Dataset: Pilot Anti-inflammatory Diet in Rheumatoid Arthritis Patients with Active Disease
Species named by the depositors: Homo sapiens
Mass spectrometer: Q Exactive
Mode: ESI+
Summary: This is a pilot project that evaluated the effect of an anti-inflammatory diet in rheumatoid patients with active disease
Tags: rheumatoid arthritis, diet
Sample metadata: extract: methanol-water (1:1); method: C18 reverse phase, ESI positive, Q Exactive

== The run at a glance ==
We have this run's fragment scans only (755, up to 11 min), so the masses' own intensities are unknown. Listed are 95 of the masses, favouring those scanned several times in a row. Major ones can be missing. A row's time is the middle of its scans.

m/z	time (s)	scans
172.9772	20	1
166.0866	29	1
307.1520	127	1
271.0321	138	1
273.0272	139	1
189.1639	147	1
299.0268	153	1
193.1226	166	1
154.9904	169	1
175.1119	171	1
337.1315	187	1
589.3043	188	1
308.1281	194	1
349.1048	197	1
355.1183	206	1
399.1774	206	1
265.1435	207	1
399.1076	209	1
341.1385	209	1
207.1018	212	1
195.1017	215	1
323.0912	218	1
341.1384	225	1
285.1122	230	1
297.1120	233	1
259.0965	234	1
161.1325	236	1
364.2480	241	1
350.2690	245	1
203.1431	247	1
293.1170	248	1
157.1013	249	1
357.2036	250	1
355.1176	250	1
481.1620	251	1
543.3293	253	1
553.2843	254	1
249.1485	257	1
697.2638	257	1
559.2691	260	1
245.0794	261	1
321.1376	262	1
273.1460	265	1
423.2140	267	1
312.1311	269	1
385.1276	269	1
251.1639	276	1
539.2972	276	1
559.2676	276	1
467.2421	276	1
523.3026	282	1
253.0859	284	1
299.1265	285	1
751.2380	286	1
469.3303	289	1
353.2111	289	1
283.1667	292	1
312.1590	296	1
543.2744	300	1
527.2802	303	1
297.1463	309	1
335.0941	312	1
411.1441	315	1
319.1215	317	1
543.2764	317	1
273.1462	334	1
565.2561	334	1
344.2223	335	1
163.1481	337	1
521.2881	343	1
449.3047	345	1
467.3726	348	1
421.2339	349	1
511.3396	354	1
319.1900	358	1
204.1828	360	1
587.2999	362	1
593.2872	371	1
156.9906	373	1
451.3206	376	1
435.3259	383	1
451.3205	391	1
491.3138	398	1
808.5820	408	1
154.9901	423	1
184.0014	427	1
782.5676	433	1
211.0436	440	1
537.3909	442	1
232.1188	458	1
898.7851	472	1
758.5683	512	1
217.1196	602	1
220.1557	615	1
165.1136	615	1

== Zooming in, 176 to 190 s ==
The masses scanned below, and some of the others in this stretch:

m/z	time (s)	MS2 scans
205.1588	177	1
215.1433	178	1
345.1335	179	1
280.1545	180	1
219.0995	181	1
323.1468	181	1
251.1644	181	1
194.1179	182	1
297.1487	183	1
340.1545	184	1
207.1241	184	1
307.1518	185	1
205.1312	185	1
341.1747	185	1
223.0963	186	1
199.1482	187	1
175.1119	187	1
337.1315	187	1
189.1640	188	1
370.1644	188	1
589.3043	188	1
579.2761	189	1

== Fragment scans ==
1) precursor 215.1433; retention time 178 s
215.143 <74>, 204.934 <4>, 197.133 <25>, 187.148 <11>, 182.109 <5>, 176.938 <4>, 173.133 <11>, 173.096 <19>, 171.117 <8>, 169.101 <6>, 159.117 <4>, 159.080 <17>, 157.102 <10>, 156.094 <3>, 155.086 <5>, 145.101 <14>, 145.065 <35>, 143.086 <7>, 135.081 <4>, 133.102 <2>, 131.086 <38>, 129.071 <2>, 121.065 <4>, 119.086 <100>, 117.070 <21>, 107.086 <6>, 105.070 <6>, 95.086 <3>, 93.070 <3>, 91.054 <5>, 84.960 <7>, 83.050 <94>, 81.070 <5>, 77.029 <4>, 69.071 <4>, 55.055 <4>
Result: The ion is C15H19O+.
Peak formulas, by exact mass:
  m/z 55.055 C4H7+
  m/z 81.070 C6H9+
  m/z 83.050 C5H7O+
  m/z 91.054 C7H7+
  m/z 105.070 C8H9+
  m/z 107.086 C8H11+
  m/z 117.070 C9H9+ (C6H10O lost)
  m/z 119.086 C9H11+ (C6H8O lost)
  m/z 131.086 C10H11+ (C5H8O lost)
  m/z 143.086 C11H11+ (C4H8O lost)
  m/z 145.065 C10H9O+ (C5H10 lost)
  m/z 145.101 C11H13+ (C4H6O lost)
  m/z 155.086 C12H11+ (C3H8O lost)
  m/z 157.102 C12H13+ (C3H6O lost)
  m/z 159.080 C11H11O+ (C4H8 lost)
  m/z 169.101 C13H13+ (C2H6O lost)
  m/z 171.117 C13H15+ (C2H4O lost)
  m/z 173.096 C12H13O+ (C3H6 lost)
  m/z 173.133 C13H17+ (C2H2O lost)
  m/z 187.148 C14H19+ (CO lost)
  m/z 197.133 C15H17+ (H2O lost)
  m/z 215.143 C15H19O+ (precursor)

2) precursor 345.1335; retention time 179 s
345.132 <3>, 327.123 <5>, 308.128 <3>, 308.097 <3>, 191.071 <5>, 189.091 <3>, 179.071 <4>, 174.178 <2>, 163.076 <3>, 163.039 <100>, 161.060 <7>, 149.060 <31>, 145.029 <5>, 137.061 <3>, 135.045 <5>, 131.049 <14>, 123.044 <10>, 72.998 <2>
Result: C19H21O6+; most likely C19H20O6 as [M+H]+. No structure assigned.
Ranked candidates for C19H20O6 [M+H]+:
  1,7-bis(3,4-dihydroxyphenyl)-5-hydroxyhept-1-en-3-one, O=C(C=Cc1ccc(O)c(O)c1)CC(O)CCc1ccc(O)c(O)c1 (in silico) (18%)
  none of these (82%)
Peak formulas, by exact mass:
  m/z 123.044 C7H7O2+
  m/z 131.049 C9H7O+
  m/z 135.045 C8H7O2+
  m/z 145.029 C9H5O2+
  m/z 149.060 C9H9O2+
  m/z 161.060 C10H9O2+
  m/z 163.039 C9H7O3+
  m/z 179.071 C10H11O3+
  m/z 191.071 C11H11O3+
  m/z 327.123 C19H19O5+ (H2O lost)
  m/z 345.132 C19H21O6+ (precursor)

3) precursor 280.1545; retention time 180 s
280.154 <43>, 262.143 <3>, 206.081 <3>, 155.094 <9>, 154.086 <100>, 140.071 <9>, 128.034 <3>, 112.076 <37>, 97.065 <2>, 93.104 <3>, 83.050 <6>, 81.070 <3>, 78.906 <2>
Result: The ion is C15H22NO4+.
Peak formulas, by exact mass:
  m/z 83.050 C5H7O+
  m/z 112.076 C6H10NO+
  m/z 140.071 C7H10NO2+
  m/z 154.086 C8H12NO2+
  m/z 280.154 C15H22NO4+ (precursor)

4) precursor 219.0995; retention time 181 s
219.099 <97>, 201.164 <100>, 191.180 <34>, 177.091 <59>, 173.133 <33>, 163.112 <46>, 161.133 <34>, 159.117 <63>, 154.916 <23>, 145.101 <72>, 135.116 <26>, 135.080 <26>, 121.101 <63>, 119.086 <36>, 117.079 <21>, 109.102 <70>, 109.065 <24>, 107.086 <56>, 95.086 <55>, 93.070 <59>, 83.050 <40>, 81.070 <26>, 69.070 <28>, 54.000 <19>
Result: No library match. No formula scored well. Low-mass fragments fit 121.101 C9H13+, 119.086 C9H11+, 109.102 C8H13+, 107.086 C8H11+, 95.086 C7H11+, 93.070 C7H9+, 83.050 C5H7O+, 81.070 C6H9+, 69.070 C5H9+.

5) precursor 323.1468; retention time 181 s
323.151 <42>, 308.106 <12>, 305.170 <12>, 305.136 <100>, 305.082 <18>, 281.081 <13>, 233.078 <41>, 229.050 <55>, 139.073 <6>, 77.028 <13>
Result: Best ion formula, uncertain: C15H24NaO6+.
Peak formulas, by exact mass:
  m/z 139.073 C6H12NaO2+
  m/z 233.078 C11H14NaO4+ (C4H10O2 lost)
  m/z 305.136 C15H22NaO5+ (H2O lost)

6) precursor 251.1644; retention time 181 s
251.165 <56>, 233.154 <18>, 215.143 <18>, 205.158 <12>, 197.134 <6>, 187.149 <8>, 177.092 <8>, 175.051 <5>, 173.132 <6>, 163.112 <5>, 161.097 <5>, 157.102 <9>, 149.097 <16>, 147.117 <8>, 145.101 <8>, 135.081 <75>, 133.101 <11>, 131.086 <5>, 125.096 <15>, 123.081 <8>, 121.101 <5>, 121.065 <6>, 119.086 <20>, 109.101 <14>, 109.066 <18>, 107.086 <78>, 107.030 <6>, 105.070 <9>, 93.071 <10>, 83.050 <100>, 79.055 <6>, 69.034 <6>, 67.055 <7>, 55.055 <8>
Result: The ion is C15H23O3+.
Peak formulas, by exact mass:
  m/z 55.055 C4H7+
  m/z 67.055 C5H7+
  m/z 69.034 C4H5O+
  m/z 79.055 C6H7+
  m/z 83.050 C5H7O+
  m/z 93.071 C7H9+
  m/z 105.070 C8H9+
  m/z 107.086 C8H11+
  m/z 109.066 C7H9O+
  m/z 109.101 C8H13+
  m/z 119.086 C9H11+
  m/z 121.065 C8H9O+
  m/z 121.101 C9H13+
  m/z 123.081 C8H11O+
  m/z 125.096 C8H13O+
  m/z 131.086 C10H11+
  m/z 133.101 C10H13+
  m/z 135.081 C9H11O+
  m/z 145.101 C11H13+
  m/z 147.117 C11H15+
  m/z 149.097 C10H13O+
  m/z 157.102 C12H13+
  m/z 161.097 C11H13O+ (C4H10O2 lost)
  m/z 163.112 C11H15O+ (C4H8O2 lost)
  m/z 173.132 C13H17+ (C2H6O3 lost)
  m/z 177.092 C11H13O2+ (C4H10O lost)
  m/z 187.149 C14H19+ (CH2O2 + H2O lost)
  m/z 197.134 C15H17+ (3 H2O lost)
  m/z 205.158 C14H21O+ (CH2O2 lost)
  m/z 215.143 C15H19O+ (2 H2O lost)
  m/z 233.154 C15H21O2+ (H2O lost)
  m/z 251.165 C15H23O3+ (precursor)

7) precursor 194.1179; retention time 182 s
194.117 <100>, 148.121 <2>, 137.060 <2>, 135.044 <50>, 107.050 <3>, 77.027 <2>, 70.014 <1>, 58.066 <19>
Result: [M]+ of C11H16NO2; best candidate, uncertain: (4-carboxyphenyl)methyl-trimethylazanium, C[N+](C)(C)Cc1ccc(C(=O)O)cc1.
Ranked candidates for C11H16NO2 [M]+:
  (4-carboxyphenyl)methyl-trimethylazanium, C[N+](C)(C)Cc1ccc(C(=O)O)cc1 (58%)
  (3-carboxyphenyl)methyl-trimethylazanium, C[N+](C)(C)Cc1cccc(C(=O)O)c1 (6%)
  none of these (36%)
Peak formulas, by exact mass:
  m/z 58.066 C3H8N+
  m/z 107.050 C7H7O+ (C4H9NO lost)
  m/z 135.044 C8H7O2+ (C3H9N lost)
  m/z 137.060 C8H9O2+ (C3H7N lost)
  m/z 194.117 C11H16NO2+ (precursor)

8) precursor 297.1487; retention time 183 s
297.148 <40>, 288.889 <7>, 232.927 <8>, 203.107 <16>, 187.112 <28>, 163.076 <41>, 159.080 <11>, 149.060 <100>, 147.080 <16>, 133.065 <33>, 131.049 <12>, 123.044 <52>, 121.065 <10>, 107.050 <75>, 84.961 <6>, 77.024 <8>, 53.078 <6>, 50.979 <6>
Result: The ion is C19H21O3+.
Peak formulas, by exact mass:
  m/z 77.024 C2H5O3+
  m/z 107.050 C7H7O+
  m/z 121.065 C8H9O+
  m/z 123.044 C7H7O2+
  m/z 131.049 C9H7O+
  m/z 133.065 C9H9O+
  m/z 147.080 C10H11O+
  m/z 149.060 C9H9O2+
  m/z 159.080 C11H11O+
  m/z 163.076 C10H11O2+
  m/z 187.112 C13H15O+
  m/z 203.107 C13H15O2+ (C6H6O lost)
  m/z 297.148 C19H21O3+ (precursor)

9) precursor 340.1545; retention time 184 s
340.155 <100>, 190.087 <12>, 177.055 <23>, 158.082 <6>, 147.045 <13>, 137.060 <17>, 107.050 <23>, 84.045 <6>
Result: Best ion formula, uncertain: C20H22NO4+.
Peak formulas, by exact mass:
  m/z 84.045 C4H6NO+
  m/z 107.050 C7H7O+
  m/z 137.060 C8H9O2+
  m/z 147.045 C9H7O2+
  m/z 158.082 C7H12NO3+
  m/z 177.055 C10H9O3+
  m/z 190.087 C11H12NO2+
  m/z 340.155 C20H22NO4+ (precursor)

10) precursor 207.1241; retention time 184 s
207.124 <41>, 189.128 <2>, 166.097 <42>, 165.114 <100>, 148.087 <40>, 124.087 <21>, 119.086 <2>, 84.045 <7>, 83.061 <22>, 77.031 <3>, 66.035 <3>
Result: The ion is C10H15N4O+.
Peak formulas, by exact mass:
  m/z 83.061 C4H7N2+
  m/z 84.045 C4H6NO+
  m/z 124.087 C6H10N3+ (C4H5NO lost)
  m/z 148.087 C8H10N3+ (C2H5NO lost)
  m/z 165.114 C8H13N4+ (C2H2O lost)
  m/z 166.097 C8H12N3O+ (C2H3N lost)
  m/z 207.124 C10H15N4O+ (precursor)

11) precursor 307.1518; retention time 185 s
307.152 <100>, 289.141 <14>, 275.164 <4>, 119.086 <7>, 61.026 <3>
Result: The ion is C15H24NaO5+.
Peak formulas, by exact mass:
  m/z 119.086 C9H11+
  m/z 289.141 C15H22NaO4+ (H2O lost)
  m/z 307.152 C15H24NaO5+ (precursor)

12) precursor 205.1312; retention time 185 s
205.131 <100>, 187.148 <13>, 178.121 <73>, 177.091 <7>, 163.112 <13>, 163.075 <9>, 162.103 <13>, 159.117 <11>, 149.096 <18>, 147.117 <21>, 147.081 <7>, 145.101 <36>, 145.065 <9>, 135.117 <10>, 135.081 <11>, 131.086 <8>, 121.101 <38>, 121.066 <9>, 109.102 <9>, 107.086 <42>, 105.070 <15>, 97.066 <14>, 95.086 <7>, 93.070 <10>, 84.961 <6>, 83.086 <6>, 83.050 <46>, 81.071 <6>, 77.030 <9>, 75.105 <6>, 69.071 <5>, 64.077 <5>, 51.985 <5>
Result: The ion is C10H18N2NaO+. This scan alone may not settle the call.
Peak formulas, by exact mass:
  m/z 69.071 C5H9+
  m/z 81.071 C6H9+
  m/z 83.050 C5H7O+
  m/z 83.086 C6H11+
  m/z 93.070 C7H9+
  m/z 95.086 C7H11+
  m/z 97.066 C6H9O+
  m/z 105.070 C8H9+
  m/z 107.086 C8H11+ (C2H7N2NaO lost)
  m/z 109.102 C8H13+ (C2H5N2NaO lost)
  m/z 121.066 C8H9O+
  m/z 121.101 C9H13+ (CH5N2NaO lost)
  m/z 131.086 C10H11+
  m/z 135.081 C9H11O+
  m/z 135.117 C10H15+ (H3N2NaO lost)
  m/z 149.096 C10H13O+
  m/z 178.121 C9H17NNaO+ (HCN lost)
  m/z 205.131 C10H18N2NaO+ (precursor)

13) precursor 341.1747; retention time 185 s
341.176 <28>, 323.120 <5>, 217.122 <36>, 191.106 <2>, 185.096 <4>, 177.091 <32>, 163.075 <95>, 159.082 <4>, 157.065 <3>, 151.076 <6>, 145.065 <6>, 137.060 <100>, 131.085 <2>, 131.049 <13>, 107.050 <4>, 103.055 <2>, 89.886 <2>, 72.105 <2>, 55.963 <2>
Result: Level 3: related to the [M+H-2H2O]+ ion of Secoisolariciresinol, COc1cc(CC(CO)C(CO)Cc2ccc(O)c(OC)c2)ccc1O, with +CH2 (+14.0157 Da). Ion formula C21H25O4+. Treat the relationship as a lead only.
Peak formulas, by exact mass:
  m/z 103.055 C8H7+
  m/z 107.050 C7H7O+
  m/z 131.049 C9H7O+
  m/z 131.085 C10H11+
  m/z 137.060 C8H9O2+
  m/z 145.065 C10H9O+
  m/z 151.076 C9H11O2+
  m/z 157.065 C11H9O+
  m/z 163.075 C10H11O2+
  m/z 177.091 C11H13O2+
  m/z 185.096 C13H13O+
  m/z 217.122 C14H17O2+
  m/z 341.176 C21H25O4+ (precursor)

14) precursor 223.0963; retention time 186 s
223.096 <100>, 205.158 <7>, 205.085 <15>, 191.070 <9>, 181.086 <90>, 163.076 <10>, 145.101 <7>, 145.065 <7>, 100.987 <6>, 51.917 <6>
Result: The ion is C12H15O4+.
Ranked candidates:
  Chenopodolan F, COC1=C(C)OC2OC(C)=CC(C(C)=O)=C12 as [M+H]+ (15%)
  CMPF, CCCc1oc(CCC(=O)O)c(C(=O)O)c1C as [M+H-H2O]+ (5%)
  none of these (80%)
Peak formulas, by exact mass:
  m/z 100.987 C3HO4+
  m/z 145.065 C10H9O+ (C2H6O3 lost)
  m/z 145.101 C11H13+ (CH2O4 lost)
  m/z 163.076 C10H11O2+ (C2H4O2 lost)
  m/z 181.086 C10H13O3+ (C2H2O lost)
  m/z 191.070 C11H11O3+ (CH4O lost)
  m/z 223.096 C12H15O4+ (precursor)

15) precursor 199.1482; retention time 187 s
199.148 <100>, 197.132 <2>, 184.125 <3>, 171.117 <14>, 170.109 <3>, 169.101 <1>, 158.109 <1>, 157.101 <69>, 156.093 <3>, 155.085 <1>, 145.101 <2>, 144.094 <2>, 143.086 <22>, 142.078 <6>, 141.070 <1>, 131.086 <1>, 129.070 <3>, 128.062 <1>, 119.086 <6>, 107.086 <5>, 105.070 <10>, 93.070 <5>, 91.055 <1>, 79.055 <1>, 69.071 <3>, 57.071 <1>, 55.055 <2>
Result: The ion is C15H19+.
Peak formulas, by exact mass:
  m/z 69.071 C5H9+
  m/z 93.070 C7H9+
  m/z 105.070 C8H9+ (C7H10 lost)
  m/z 107.086 C8H11+ (C7H8 lost)
  m/z 119.086 C9H11+ (C6H8 lost)
  m/z 143.086 C11H11+ (C4H8 lost)
  m/z 157.101 C12H13+ (C3H6 lost)
  m/z 171.117 C13H15+ (C2H4 lost)
  m/z 199.148 C15H19+ (precursor)

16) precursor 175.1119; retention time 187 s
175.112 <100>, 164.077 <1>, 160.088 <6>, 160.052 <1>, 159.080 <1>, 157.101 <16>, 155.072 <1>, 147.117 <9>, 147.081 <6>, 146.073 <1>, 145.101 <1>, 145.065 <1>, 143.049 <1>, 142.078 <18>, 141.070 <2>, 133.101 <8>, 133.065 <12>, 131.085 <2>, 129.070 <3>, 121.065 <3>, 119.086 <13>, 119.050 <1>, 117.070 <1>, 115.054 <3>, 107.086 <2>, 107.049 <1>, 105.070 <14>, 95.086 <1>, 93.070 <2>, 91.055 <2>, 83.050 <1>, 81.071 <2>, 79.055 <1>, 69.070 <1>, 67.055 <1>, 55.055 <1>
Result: The ion is C12H15O+.
Peak formulas, by exact mass:
  m/z 55.055 C4H7+
  m/z 69.070 C5H9+
  m/z 81.071 C6H9+ (C6H6O lost)
  m/z 83.050 C5H7O+ (C7H8 lost)
  m/z 91.055 C7H7+ (C5H8O lost)
  m/z 93.070 C7H9+ (C5H6O lost)
  m/z 95.086 C7H11+ (C5H4O lost)
  m/z 105.070 C8H9+ (C4H6O lost)
  m/z 107.086 C8H11+ (C4H4O lost)
  m/z 115.054 C9H7+ (C3H8O lost)
  m/z 119.050 C8H7O+ (C4H8 lost)
  m/z 119.086 C9H11+ (C3H4O lost)
  m/z 121.065 C8H9O+ (C4H6 lost)
  m/z 129.070 C10H9+ (C2H6O lost)
  m/z 131.085 C10H11+ (C2H4O lost)
  m/z 133.065 C9H9O+ (C3H6 lost)
  m/z 133.101 C10H13+ (C2H2O lost)
  m/z 141.070 C11H9+
  m/z 142.078 C11H10+•
  m/z 145.101 C11H13+ (CH2O lost)
  m/z 147.081 C10H11O+ (C2H4 lost)
  m/z 147.117 C11H15+ (CO lost)
  m/z 157.101 C12H13+ (H2O lost)
  m/z 160.088 C11H12O+•
  m/z 175.112 C12H15O+ (precursor)

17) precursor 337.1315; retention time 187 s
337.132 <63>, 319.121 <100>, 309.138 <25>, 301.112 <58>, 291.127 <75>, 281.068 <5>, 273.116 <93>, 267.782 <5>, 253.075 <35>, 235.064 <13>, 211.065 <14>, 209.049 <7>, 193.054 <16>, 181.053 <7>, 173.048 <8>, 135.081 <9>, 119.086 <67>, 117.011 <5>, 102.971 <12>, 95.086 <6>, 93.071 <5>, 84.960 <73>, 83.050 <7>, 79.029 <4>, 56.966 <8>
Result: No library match. Ranked ion formulas (unconfirmed): C17H22ClN2O3+, score 0.64; C14H25O7S+, score 0.36. The first would be C17H21ClN2O3 as [M+H]+. Assuming C17H22ClN2O3+: fragment formulas: 319.121 C17H20ClN2O2+, 309.138 C16H22ClN2O2+, 301.112 C17H18ClN2O+, 291.127 C16H20ClN2O+, 273.116 C16H18ClN2+, 253.075 C12H14ClN2O2+, 235.064 C12H12ClN2O+, 211.065 C10H12ClN2O+, 209.049 C10H10ClN2O+, 193.054 C10H10ClN2+, 181.053 C9H10ClN2+, 173.048 C7H10ClN2O+, 135.081 C9H11O+, 119.086 C9H11+, 117.011 C5H6ClO+, 95.086 C7H11+, 93.071 C7H9+, 83.050 C5H7O+, 79.029 C4H3N2+. Neutral losses: H2O to 319.121, 2 H2O to 301.112, CH2O2 to 291.127, CH2O2 + H2O to 273.116.

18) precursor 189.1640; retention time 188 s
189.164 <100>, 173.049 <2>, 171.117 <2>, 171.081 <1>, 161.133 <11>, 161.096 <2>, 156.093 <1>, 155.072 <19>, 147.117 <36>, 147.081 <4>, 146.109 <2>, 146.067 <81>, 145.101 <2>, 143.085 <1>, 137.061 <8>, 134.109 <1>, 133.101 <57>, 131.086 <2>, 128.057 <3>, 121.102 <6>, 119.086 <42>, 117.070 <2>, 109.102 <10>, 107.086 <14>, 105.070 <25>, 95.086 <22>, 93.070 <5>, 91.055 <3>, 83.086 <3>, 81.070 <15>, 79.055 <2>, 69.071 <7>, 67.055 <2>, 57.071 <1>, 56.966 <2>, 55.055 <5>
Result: The ion is C14H21+.
Peak formulas, by exact mass:
  m/z 55.055 C4H7+
  m/z 69.071 C5H9+
  m/z 81.070 C6H9+
  m/z 83.086 C6H11+
  m/z 91.055 C7H7+ (C7H14 lost)
  m/z 93.070 C7H9+ (C7H12 lost)
  m/z 95.086 C7H11+ (C7H10 lost)
  m/z 105.070 C8H9+ (C6H12 lost)
  m/z 107.086 C8H11+ (C6H10 lost)
  m/z 109.102 C8H13+ (C6H8 lost)
  m/z 119.086 C9H11+ (C5H10 lost)
  m/z 121.102 C9H13+ (C5H8 lost)
  m/z 133.101 C10H13+ (C4H8 lost)
  m/z 147.117 C11H15+ (C3H6 lost)
  m/z 161.133 C12H17+ (C2H4 lost)
  m/z 189.164 C14H21+ (precursor)

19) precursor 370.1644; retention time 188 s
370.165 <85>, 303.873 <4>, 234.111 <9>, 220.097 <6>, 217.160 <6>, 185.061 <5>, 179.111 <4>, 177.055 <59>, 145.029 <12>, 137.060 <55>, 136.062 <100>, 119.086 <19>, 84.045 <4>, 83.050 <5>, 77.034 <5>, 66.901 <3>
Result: Best ion formula, uncertain: C21H24NO5+. This ion alone may not settle the call.
Peak formulas, by exact mass:
  m/z 83.050 C5H7O+
  m/z 119.086 C9H11+
  m/z 137.060 C8H9O2+
  m/z 145.029 C9H5O2+
  m/z 177.055 C10H9O3+
  m/z 185.061 C12H9O2+
  m/z 217.160 C15H21O+
  m/z 220.097 C12H14NO3+
  m/z 370.165 C21H24NO5+ (precursor)

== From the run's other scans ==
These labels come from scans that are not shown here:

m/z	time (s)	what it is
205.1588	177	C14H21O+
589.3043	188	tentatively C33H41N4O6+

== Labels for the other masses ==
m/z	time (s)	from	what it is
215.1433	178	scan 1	C15H19O+
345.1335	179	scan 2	probably C19H20O6 [M+H]+
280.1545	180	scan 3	C15H22NO4+
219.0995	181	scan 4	no label
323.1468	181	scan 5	tentatively C15H24NaO6+
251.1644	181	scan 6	C15H23O3+
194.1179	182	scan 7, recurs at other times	tentatively (4-carboxyphenyl)methyl-trimethylazanium, C11H16NO2 [M]+, usually a lab contaminant (perhaps background, or a peak's tail)
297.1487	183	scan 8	C19H21O3+
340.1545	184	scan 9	tentatively C20H22NO4+
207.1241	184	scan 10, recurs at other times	C10H15N4O+ (perhaps background, or a peak's tail)
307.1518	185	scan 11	C15H24NaO5+
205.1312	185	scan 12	probably C10H18N2NaO+
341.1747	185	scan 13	C21H25O4+
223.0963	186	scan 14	C12H15O4+
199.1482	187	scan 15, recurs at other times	C15H19+ (perhaps background, or a peak's tail)
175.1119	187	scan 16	C12H15O+
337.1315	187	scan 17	no label
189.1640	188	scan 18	C14H21+
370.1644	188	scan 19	tentatively C21H24NO5+
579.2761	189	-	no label